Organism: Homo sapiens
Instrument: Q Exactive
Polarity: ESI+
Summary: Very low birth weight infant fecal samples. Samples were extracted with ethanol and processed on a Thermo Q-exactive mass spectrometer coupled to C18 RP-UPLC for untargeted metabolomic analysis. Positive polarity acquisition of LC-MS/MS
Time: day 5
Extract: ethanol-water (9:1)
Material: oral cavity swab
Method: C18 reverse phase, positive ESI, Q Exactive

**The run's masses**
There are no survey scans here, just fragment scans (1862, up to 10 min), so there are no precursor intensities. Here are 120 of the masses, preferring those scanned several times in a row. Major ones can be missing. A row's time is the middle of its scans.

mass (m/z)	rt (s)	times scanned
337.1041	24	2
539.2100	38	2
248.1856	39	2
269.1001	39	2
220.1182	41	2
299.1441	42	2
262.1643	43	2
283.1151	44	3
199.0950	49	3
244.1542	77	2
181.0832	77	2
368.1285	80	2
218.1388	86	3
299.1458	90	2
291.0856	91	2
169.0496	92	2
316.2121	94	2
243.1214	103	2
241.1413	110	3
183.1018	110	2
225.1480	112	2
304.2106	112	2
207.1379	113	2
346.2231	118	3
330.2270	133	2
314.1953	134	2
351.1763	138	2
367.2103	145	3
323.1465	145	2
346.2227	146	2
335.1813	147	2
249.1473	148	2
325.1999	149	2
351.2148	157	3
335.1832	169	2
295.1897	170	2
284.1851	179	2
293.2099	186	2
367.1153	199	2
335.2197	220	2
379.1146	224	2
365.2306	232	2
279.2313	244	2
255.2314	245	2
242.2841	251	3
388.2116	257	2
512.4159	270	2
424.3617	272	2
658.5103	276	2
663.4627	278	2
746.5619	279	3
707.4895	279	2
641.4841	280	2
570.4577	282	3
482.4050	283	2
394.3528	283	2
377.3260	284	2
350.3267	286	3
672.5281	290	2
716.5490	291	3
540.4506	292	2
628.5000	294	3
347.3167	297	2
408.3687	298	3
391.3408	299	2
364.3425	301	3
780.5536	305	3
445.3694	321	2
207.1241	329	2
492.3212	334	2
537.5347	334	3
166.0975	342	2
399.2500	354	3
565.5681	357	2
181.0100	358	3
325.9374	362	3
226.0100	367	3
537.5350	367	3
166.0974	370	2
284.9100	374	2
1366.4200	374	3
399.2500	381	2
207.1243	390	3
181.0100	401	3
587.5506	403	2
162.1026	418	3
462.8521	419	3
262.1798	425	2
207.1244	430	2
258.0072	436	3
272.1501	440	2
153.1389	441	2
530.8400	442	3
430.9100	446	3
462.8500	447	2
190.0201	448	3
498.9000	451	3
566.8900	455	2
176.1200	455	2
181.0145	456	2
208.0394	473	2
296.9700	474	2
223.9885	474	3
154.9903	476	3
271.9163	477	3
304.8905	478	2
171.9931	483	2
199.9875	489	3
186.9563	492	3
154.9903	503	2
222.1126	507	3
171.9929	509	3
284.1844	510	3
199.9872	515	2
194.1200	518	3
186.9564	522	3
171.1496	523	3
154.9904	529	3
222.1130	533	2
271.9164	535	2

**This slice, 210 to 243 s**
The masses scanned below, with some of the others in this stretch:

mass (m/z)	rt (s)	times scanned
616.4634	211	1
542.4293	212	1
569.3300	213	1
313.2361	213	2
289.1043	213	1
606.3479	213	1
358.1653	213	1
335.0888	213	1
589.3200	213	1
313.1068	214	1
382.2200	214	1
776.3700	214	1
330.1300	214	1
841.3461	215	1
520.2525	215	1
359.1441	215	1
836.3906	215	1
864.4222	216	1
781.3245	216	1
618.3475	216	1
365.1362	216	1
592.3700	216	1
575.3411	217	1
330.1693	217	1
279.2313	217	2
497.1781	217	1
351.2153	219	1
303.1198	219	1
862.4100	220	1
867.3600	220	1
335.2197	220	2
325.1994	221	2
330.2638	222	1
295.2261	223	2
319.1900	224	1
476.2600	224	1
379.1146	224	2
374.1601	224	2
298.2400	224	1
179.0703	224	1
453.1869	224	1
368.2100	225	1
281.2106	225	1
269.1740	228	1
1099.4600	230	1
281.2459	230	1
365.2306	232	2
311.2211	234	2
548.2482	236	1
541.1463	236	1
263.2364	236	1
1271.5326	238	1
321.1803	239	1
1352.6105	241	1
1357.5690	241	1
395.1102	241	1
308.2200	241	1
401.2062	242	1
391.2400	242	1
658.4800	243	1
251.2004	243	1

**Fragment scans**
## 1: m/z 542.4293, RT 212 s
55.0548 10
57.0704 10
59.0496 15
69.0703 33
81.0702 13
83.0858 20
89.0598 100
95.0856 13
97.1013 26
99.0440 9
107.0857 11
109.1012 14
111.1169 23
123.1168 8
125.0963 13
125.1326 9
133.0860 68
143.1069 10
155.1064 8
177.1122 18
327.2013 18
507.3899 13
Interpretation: Ion C27H60NO9+, likely [M+NH4]+ of C27H56O9; structure open. Estimated probability 0.95. Likely class: Organooxygen compounds.
Candidates for C27H56O9 [M+NH4]+, with the chance of each:
CCCCCCCCCCCC(O)COCCOCCOCCOCCOCCOCCOCCO (in silico), p=0.09
CCCCCCCCCCCCOCOCCOCCOCCOCCOCCOCCOCCO, p=0.05
other, p=0.86
Fragment ions:
507.3899 = C27H55O8+
327.2013 = C14H31O8+
177.1122 = C8H17O4+
155.1064 = C9H15O2+
143.1069 = C8H15O2+
133.0860 = C6H13O3+
125.1326 = C9H17+
125.0963 = C8H13O+
123.1168 = C9H15+
111.1169 = C8H15+
109.1012 = C8H13+
107.0857 = C8H11+
99.0440 = C5H7O2+
97.1013 = C7H13+
95.0856 = C7H11+
89.0598 = C4H9O2+
83.0858 = C6H11+
81.0702 = C6H9+
69.0703 = C5H9+
59.0496 = C3H7O+
57.0704 = C4H9+
55.0548 = C4H7+

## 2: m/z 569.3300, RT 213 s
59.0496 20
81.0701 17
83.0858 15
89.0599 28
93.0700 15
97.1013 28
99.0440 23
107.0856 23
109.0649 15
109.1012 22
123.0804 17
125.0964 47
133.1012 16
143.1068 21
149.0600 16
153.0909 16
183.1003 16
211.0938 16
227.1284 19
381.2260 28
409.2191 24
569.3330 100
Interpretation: Ion C28H50NaO10+, likely [M+Na]+ of C28H50O10; structure open. This ion alone may not settle the call. Estimated probability 0.86.
Fragment ions:
569.3330 = precursor
409.2191 = C20H34NaO7+
227.1284 = C12H19O4+
211.0938 = C9H16NaO4+
153.0909 = C9H13O2+
149.0600 = C9H9O2+
143.1068 = C8H15O2+
133.1012 = C10H13+
125.0964 = C8H13O+
123.0804 = C8H11O+
109.1012 = C8H13+
109.0649 = C7H9O+
107.0856 = C8H11+
99.0440 = C5H7O2+
97.1013 = C7H13+
93.0700 = C7H9+
89.0599 = C4H9O2+
83.0858 = C6H11+
81.0701 = C6H9+
59.0496 = C3H7O+

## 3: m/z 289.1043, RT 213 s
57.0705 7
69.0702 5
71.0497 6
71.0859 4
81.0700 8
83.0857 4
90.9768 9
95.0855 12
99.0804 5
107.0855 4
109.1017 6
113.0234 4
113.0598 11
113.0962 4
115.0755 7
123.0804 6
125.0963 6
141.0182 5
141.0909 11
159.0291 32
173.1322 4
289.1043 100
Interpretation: Best ion formula, uncertain: C14H18NaO5+. Estimated probability 0.63.
Fragment ions:
289.1043 = precursor
159.0291 = C6H7O5+
141.0909 = C8H13O2+
141.0182 = C6H5O4+
125.0963 = C8H13O+
123.0804 = C8H11O+
115.0755 = C6H11O2+
113.0962 = C7H13O+
113.0598 = C6H9O2+
113.0234 = C5H5O3+
109.1017 = C8H13+
107.0855 = C8H11+
99.0804 = C6H11O+
95.0855 = C7H11+
83.0857 = C6H11+
81.0700 = C6H9+
71.0859 = C5H11+
71.0497 = C4H7O+
69.0702 = C5H9+
57.0705 = C4H9+

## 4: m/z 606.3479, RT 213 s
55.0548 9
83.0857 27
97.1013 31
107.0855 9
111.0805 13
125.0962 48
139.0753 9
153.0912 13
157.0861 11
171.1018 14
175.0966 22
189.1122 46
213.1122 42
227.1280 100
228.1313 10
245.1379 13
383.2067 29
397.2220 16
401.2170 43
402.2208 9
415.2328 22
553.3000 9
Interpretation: Best ion formula, uncertain: C29H52NO12+.
Fragment ions:
553.3000 = C29H45O10+
415.2328 = C21H35O8+
401.2170 = C20H33O8+
397.2220 = C21H33O7+
383.2067 = C20H31O7+
245.1379 = C12H21O5+
227.1280 = C12H19O4+
213.1122 = C11H17O4+
189.1122 = C9H17O4+
175.0966 = C8H15O4+
171.1018 = C9H15O3+
157.0861 = C8H13O3+
153.0912 = C9H13O2+
139.0753 = C8H11O2+
125.0962 = C8H13O+
111.0805 = C7H11O+
107.0855 = C8H11+
97.1013 = C7H13+
83.0857 = C6H11+
55.0548 = C4H7+

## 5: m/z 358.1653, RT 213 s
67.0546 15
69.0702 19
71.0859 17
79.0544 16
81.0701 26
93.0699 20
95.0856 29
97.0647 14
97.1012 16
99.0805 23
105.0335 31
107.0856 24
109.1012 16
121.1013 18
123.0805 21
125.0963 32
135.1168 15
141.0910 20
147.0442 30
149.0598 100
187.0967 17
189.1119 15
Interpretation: Best ion formula, uncertain: C20H24NO5+. Estimated probability 0.56.
Fragment ions:
189.1119 = C9H17O4+
187.0967 = C9H15O4+
149.0598 = C9H9O2+
147.0442 = C9H7O2+
141.0910 = C8H13O2+
135.1168 = C10H15+
125.0963 = C8H13O+
123.0805 = C8H11O+
121.1013 = C9H13+
109.1012 = C8H13+
107.0856 = C8H11+
105.0335 = C7H5O+
99.0805 = C6H11O+
97.1012 = C7H13+
97.0647 = C6H9O+
95.0856 = C7H11+
93.0699 = C7H9+
81.0701 = C6H9+
79.0544 = C6H7+
71.0859 = C5H11+
69.0702 = C5H9+
67.0546 = C5H7+

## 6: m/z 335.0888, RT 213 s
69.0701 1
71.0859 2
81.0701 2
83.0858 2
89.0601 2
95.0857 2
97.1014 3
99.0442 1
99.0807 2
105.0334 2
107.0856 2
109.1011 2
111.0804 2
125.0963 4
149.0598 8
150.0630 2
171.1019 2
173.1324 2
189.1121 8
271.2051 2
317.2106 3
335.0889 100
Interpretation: Composition C18H16NaO5+; not identified further. This ion alone may not settle the call.

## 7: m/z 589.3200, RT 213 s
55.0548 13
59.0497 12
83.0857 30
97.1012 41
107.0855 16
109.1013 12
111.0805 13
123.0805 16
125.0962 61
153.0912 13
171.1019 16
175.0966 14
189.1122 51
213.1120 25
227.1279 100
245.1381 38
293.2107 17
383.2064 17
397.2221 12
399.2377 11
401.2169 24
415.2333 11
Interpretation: Best ion formula, uncertain: C29H49O12+.
Fragment ions:
415.2333 = C21H35O8+
401.2169 = C20H33O8+
399.2377 = C21H35O7+
397.2221 = C21H33O7+
383.2064 = C20H31O7+
293.2107 = C18H29O3+
245.1381 = C12H21O5+
227.1279 = C12H19O4+
213.1120 = C11H17O4+
189.1122 = C9H17O4+
175.0966 = C8H15O4+
171.1019 = C9H15O3+
153.0912 = C9H13O2+
125.0962 = C8H13O+
123.0805 = C8H11O+
111.0805 = C7H11O+
109.1013 = C8H13+
107.0855 = C8H11+
97.1012 = C7H13+
83.0857 = C6H11+
59.0497 = C3H7O+
55.0548 = C4H7+

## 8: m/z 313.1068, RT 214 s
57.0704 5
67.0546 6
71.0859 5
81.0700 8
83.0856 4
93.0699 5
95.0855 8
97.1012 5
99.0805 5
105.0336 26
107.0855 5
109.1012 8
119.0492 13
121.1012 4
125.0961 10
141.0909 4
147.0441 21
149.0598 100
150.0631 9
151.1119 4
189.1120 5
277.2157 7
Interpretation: Ion C18H17O5+, likely [M+H]+ of C18H16O5; structure open. Estimated probability 0.87.
Fragment ions:
149.0598 = C9H9O2+
147.0441 = C9H7O2+
119.0492 = C8H7O+
107.0855 = C8H11+
105.0336 = C7H5O+
99.0805 = C6H11O+
95.0855 = C7H11+
93.0699 = C7H9+
83.0856 = C6H11+
81.0700 = C6H9+
67.0546 = C5H7+
57.0704 = C4H9+

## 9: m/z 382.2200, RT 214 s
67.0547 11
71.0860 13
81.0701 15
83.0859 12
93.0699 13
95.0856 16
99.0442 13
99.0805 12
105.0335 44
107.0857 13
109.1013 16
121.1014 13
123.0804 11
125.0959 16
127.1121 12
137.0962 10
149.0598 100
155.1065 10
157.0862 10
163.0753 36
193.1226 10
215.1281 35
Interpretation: Small ions: 121.1014 C9H13+, 109.1013 C8H13+, 107.0857 C8H11+, 95.0856 C7H11+, 93.0699 C7H9+, 83.0859 C6H11+, 81.0701 C6H9+, 71.0860 C5H11+, 67.0547 C5H7+. Formula candidates: C20H32NO6+, score 0.25.

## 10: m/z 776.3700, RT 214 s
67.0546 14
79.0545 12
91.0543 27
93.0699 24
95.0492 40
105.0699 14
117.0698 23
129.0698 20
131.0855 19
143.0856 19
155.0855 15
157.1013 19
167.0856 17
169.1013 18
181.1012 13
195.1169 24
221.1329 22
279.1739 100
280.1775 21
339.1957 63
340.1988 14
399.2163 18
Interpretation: Ion C36H58NO17+, likely [M+NH4]+ of C36H54O17; structure open. Estimated probability 0.85.
Fragment ions:
399.2163 = C24H31O5+
339.1957 = C22H27O3+
279.1739 = C20H23O+
221.1329 = C17H17+
195.1169 = C15H15+
181.1012 = C14H13+
169.1013 = C13H13+
167.0856 = C13H11+
157.1013 = C12H13+
155.0855 = C12H11+
143.0856 = C11H11+
131.0855 = C10H11+
129.0698 = C10H9+
117.0698 = C9H9+
105.0699 = C8H9+
95.0492 = C6H7O+
93.0699 = C7H9+
91.0543 = C7H7+
79.0545 = C6H7+
67.0546 = C5H7+

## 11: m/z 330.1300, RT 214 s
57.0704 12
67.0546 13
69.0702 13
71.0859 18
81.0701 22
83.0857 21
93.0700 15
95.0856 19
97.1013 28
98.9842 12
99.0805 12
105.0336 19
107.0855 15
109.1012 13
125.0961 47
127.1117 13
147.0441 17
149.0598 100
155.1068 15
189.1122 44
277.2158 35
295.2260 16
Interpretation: Neutral losses: C2H8NO4P to 189.1122. Small ions: 109.1012 C8H13+, 107.0855 C8H11+, 97.1013 C7H13+, 95.0856 C7H11+, 93.0700 C7H9+, 83.0857 C6H11+, 81.0701 C6H9+, 71.0859 C5H11+, 69.0702 C5H9+, 67.0546 C5H7+, 57.0704 C4H9+. Formula candidates: C13H20N3O7+, score 0.17.

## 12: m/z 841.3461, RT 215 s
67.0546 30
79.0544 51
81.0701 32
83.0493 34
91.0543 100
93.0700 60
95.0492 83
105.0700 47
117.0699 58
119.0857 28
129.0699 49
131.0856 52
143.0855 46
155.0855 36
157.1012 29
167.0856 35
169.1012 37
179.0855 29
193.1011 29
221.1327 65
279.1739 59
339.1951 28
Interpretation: Small ions: 169.1012 C13H13+, 157.1012 C12H13+, 155.0855 C12H11+, 143.0855 C11H11+, 131.0856 C10H11+, 129.0699 C10H9+, 119.0857 C9H11+, 117.0699 C9H9+, 105.0700 C8H9+, 93.0700 C7H9+, 91.0543 C7H7+, 81.0701 C6H9+, 79.0544 C6H7+, 67.0546 C5H7+.

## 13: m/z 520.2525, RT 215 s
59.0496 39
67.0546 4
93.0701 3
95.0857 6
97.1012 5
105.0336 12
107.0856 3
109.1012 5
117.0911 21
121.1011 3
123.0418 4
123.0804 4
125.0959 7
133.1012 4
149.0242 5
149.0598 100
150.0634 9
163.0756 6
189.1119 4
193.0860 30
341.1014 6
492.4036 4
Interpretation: Best ion formula, uncertain: C27H38NO9+. Estimated probability 0.56.
Fragment ions:
193.0860 = C11H13O3+
189.1119 = C9H17O4+
163.0756 = C10H11O2+
149.0598 = C9H9O2+
149.0242 = C8H5O3+
125.0959 = C8H13O+
117.0911 = C6H13O2+
109.1012 = C8H13+
105.0336 = C7H5O+
97.1012 = C7H13+
95.0857 = C7H11+
67.0546 = C5H7+
59.0496 = C3H7O+

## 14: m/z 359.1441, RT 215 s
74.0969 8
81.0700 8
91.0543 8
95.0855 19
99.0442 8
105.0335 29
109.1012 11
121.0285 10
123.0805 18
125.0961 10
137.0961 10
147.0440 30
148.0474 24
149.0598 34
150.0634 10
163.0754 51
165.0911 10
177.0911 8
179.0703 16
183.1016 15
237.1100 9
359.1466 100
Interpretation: Ion C18H24NaO6+, likely [M+Na]+ of C18H24O6; structure open. Estimated probability 0.76.
Fragment ions:
359.1466 = precursor
237.1100 = C11H18NaO4+
183.1016 = C10H15O3+
179.0703 = C10H11O3+
177.0911 = C11H13O2+
165.0911 = C10H13O2+
163.0754 = C10H11O2+
149.0598 = C9H9O2+
147.0440 = C9H7O2+
137.0961 = C9H13O+
125.0961 = C8H13O+
123.0805 = C8H11O+
121.0285 = C7H5O2+
109.1012 = C8H13+
105.0335 = C7H5O+
99.0442 = C5H7O2+
95.0855 = C7H11+
91.0543 = C7H7+
81.0700 = C6H9+

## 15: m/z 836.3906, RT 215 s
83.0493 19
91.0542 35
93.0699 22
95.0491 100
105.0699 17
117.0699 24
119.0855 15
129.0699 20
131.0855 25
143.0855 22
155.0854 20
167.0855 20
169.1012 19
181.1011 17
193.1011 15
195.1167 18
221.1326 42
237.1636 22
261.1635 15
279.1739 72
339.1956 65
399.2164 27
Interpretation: Small ions: 169.1012 C13H13+, 155.0854 C12H11+, 143.0855 C11H11+, 131.0855 C10H11+, 129.0699 C10H9+, 119.0855 C9H11+, 117.0699 C9H9+, 105.0699 C8H9+, 93.0699 C7H9+, 91.0542 C7H7+.

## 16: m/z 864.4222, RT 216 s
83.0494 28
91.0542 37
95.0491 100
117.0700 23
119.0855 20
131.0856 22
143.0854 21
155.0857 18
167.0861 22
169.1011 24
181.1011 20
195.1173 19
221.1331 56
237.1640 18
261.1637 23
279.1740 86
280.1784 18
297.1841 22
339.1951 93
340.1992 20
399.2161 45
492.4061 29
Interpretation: Small ions: 169.1011 C13H13+, 155.0857 C12H11+, 143.0854 C11H11+, 131.0856 C10H11+, 119.0855 C9H11+, 117.0700 C9H9+, 91.0542 C7H7+.

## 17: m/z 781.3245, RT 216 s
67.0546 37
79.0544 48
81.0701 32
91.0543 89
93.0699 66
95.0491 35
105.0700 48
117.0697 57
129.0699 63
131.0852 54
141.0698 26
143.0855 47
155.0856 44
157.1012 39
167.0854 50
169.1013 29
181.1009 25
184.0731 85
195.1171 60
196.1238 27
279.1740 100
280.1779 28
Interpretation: Comes out with scan 10, and the two masses fit one molecule, C36H54O17, as [M+NH4]+ there and [M+Na]+ here. Without that clue: Small ions: 169.1013 C13H13+, 157.1012 C12H13+, 155.0856 C12H11+, 143.0855 C11H11+, 141.0698 C11H9+, 131.0852 C10H11+, 129.0699 C10H9+, 117.0697 C9H9+, 105.0700 C8H9+, 93.0699 C7H9+, 91.0543 C7H7+, 81.0701 C6H9+, 79.0544 C6H7+, 67.0546 C5H7+.

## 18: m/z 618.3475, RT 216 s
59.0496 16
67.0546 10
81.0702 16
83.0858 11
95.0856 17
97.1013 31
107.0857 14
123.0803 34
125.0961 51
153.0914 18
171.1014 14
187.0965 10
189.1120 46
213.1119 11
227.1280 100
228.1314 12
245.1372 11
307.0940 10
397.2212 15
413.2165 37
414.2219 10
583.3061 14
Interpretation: Small ions: 107.0857 C8H11+, 97.1013 C7H13+, 95.0856 C7H11+, 83.0858 C6H11+, 81.0702 C6H9+, 67.0546 C5H7+, 59.0496 C3H7O+. Formula candidates: C30H52NO12+, score 0.32.

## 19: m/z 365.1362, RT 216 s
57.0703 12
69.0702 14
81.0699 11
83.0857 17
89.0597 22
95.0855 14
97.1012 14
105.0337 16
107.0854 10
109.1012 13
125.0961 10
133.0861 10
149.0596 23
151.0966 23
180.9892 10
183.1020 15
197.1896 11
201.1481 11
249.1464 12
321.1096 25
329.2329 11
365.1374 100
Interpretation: Best ion formula, uncertain: C20H22NaO5+. A better scan would help confirm this. Estimated probability 0.72.
Fragment ions:
365.1374 = precursor
321.1096 = C18H18NaO4+
183.1020 = C10H15O3+
151.0966 = C6H15O4+
149.0596 = C9H9O2+
125.0961 = C8H13O+
109.1012 = C8H13+
107.0854 = C8H11+
105.0337 = C7H5O+
97.1012 = C7H13+
95.0855 = C7H11+
83.0857 = C6H11+
81.0699 = C6H9+
69.0702 = C5H9+
57.0703 = C4H9+

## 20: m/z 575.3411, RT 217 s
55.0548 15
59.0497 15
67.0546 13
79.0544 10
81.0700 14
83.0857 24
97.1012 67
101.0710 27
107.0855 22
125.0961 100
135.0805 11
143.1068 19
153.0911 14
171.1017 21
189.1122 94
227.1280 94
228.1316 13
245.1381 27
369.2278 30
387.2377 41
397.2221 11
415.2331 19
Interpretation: Best ion formula, uncertain: C29H51O11+.
Fragment ions:
415.2331 = C21H35O8+
397.2221 = C21H33O7+
387.2377 = C20H35O7+
369.2278 = C20H33O6+
245.1381 = C12H21O5+
227.1280 = C12H19O4+
189.1122 = C9H17O4+
171.1017 = C9H15O3+
153.0911 = C9H13O2+
143.1068 = C8H15O2+
135.0805 = C9H11O+
125.0961 = C8H13O+
107.0855 = C8H11+
97.1012 = C7H13+
83.0857 = C6H11+
81.0700 = C6H9+
79.0544 = C6H7+
67.0546 = C5H7+
59.0497 = C3H7O+
55.0548 = C4H7+

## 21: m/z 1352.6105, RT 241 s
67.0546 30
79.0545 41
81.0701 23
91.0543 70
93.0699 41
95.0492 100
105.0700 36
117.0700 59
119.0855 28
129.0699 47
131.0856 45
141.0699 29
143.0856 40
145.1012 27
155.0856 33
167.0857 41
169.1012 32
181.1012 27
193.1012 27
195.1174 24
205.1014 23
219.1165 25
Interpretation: Small ions: 169.1012 C13H13+, 155.0856 C12H11+, 145.1012 C11H13+, 143.0856 C11H11+, 141.0699 C11H9+, 131.0856 C10H11+, 129.0699 C10H9+, 119.0855 C9H11+, 117.0700 C9H9+, 105.0700 C8H9+, 93.0699 C7H9+, 91.0543 C7H7+, 81.0701 C6H9+, 79.0545 C6H7+, 67.0546 C5H7+.

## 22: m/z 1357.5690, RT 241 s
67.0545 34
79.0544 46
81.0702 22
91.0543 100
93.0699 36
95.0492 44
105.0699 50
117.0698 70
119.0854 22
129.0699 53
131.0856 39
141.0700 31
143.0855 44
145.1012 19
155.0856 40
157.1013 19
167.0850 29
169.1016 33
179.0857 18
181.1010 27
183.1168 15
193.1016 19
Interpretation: Small ions: 169.1016 C13H13+, 157.1013 C12H13+, 155.0856 C12H11+, 145.1012 C11H13+, 143.0855 C11H11+, 141.0700 C11H9+, 131.0856 C10H11+, 129.0699 C10H9+, 119.0854 C9H11+, 117.0698 C9H9+, 105.0699 C8H9+, 93.0699 C7H9+, 91.0543 C7H7+, 81.0702 C6H9+, 79.0544 C6H7+, 67.0545 C5H7+.

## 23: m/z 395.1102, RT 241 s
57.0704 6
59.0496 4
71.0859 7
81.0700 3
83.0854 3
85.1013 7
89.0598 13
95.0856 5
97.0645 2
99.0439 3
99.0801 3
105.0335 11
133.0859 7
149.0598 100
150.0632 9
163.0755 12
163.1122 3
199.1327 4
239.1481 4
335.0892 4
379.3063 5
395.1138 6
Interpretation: Best ion formula, uncertain: C20H20NaO7+. The call may need more than this one scan. Estimated probability 0.53.
Fragment ions:
395.1138 = precursor
163.0755 = C10H11O2+
149.0598 = C9H9O2+
133.0859 = C6H13O3+
105.0335 = C7H5O+
95.0856 = C7H11+
89.0598 = C4H9O2+
85.1013 = C6H13+
71.0859 = C5H11+
57.0704 = C4H9+

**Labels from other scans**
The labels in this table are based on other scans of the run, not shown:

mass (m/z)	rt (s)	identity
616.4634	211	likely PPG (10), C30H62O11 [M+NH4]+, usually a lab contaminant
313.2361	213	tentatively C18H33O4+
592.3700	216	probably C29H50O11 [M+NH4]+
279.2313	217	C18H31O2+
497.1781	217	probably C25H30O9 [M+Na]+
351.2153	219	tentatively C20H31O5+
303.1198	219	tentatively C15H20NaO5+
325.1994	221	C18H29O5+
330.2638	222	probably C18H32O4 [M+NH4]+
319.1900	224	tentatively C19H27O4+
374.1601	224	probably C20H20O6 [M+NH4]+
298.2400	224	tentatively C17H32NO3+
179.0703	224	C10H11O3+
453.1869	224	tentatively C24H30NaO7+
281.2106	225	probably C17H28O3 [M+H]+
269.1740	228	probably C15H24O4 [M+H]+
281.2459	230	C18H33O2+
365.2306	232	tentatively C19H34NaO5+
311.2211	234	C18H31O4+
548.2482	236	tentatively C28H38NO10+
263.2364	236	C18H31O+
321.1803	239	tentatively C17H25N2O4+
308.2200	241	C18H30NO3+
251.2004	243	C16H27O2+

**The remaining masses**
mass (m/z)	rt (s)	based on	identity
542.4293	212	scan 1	probably C27H56O9 [M+NH4]+
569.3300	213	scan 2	probably C28H50O10 [M+Na]+
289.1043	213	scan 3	tentatively C14H18NaO5+
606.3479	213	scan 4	tentatively C29H52NO12+
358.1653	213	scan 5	tentatively C20H24NO5+
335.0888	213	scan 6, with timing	probably [M+Na]+ of the molecule that gives 313.1068 (C18H16O5)
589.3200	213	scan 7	tentatively C29H49O12+
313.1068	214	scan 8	probably C18H16O5 [M+H]+
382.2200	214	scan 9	unassigned
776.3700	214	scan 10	probably C36H54O17 [M+NH4]+
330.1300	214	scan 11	unassigned
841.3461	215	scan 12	unassigned
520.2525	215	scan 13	tentatively C27H38NO9+
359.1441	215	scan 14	probably C18H24O6 [M+Na]+
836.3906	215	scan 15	unassigned
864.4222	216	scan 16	unassigned
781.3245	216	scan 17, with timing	probably [M+Na]+ of the molecule that gives 776.3700 (C36H54O17)
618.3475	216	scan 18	unassigned
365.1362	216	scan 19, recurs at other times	tentatively C20H22NaO5+ (perhaps background, or a peak's tail)
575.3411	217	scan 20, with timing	probably [M+H]+ of the molecule that gives 592.3700 (C29H50O11)
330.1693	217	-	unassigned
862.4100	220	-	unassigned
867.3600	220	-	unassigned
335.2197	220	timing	probably [M+Na]+ of the molecule that gives 330.2638 (C18H32O4)
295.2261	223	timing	probably [M+H-H2O]+ of the molecule that gives 330.2638 (C18H32O4)
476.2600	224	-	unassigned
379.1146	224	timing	probably [M+Na]+ of the molecule that gives 374.1601 (C20H20O6)
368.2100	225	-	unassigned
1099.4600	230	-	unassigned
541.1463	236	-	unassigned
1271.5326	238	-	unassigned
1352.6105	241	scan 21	unassigned
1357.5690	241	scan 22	unassigned
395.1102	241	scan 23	tentatively C20H20NaO7+
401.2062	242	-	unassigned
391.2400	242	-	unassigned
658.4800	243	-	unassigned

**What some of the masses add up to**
- At 214 s, 2 masses probably come from one molecule, C18H16O5: 313.1068 [M+H]+ and 335.0888 [M+Na]+.
- At 214 s, 2 masses probably come from one molecule, C36H54O17: 776.3700 [M+NH4]+ and 781.3245 [M+Na]+.
- At 216 s, 2 masses probably come from one molecule, C29H50O11: 592.3700 [M+NH4]+ and 575.3411 [M+H]+.
- At 222 s, 3 masses probably come from one molecule, C18H32O4: 330.2638 [M+NH4]+, 335.2197 [M+Na]+ and 295.2261 [M+H-H2O]+.
- At 224 s, 2 masses probably come from one molecule, C20H20O6: 374.1601 [M+NH4]+ and 379.1146 [M+Na]+.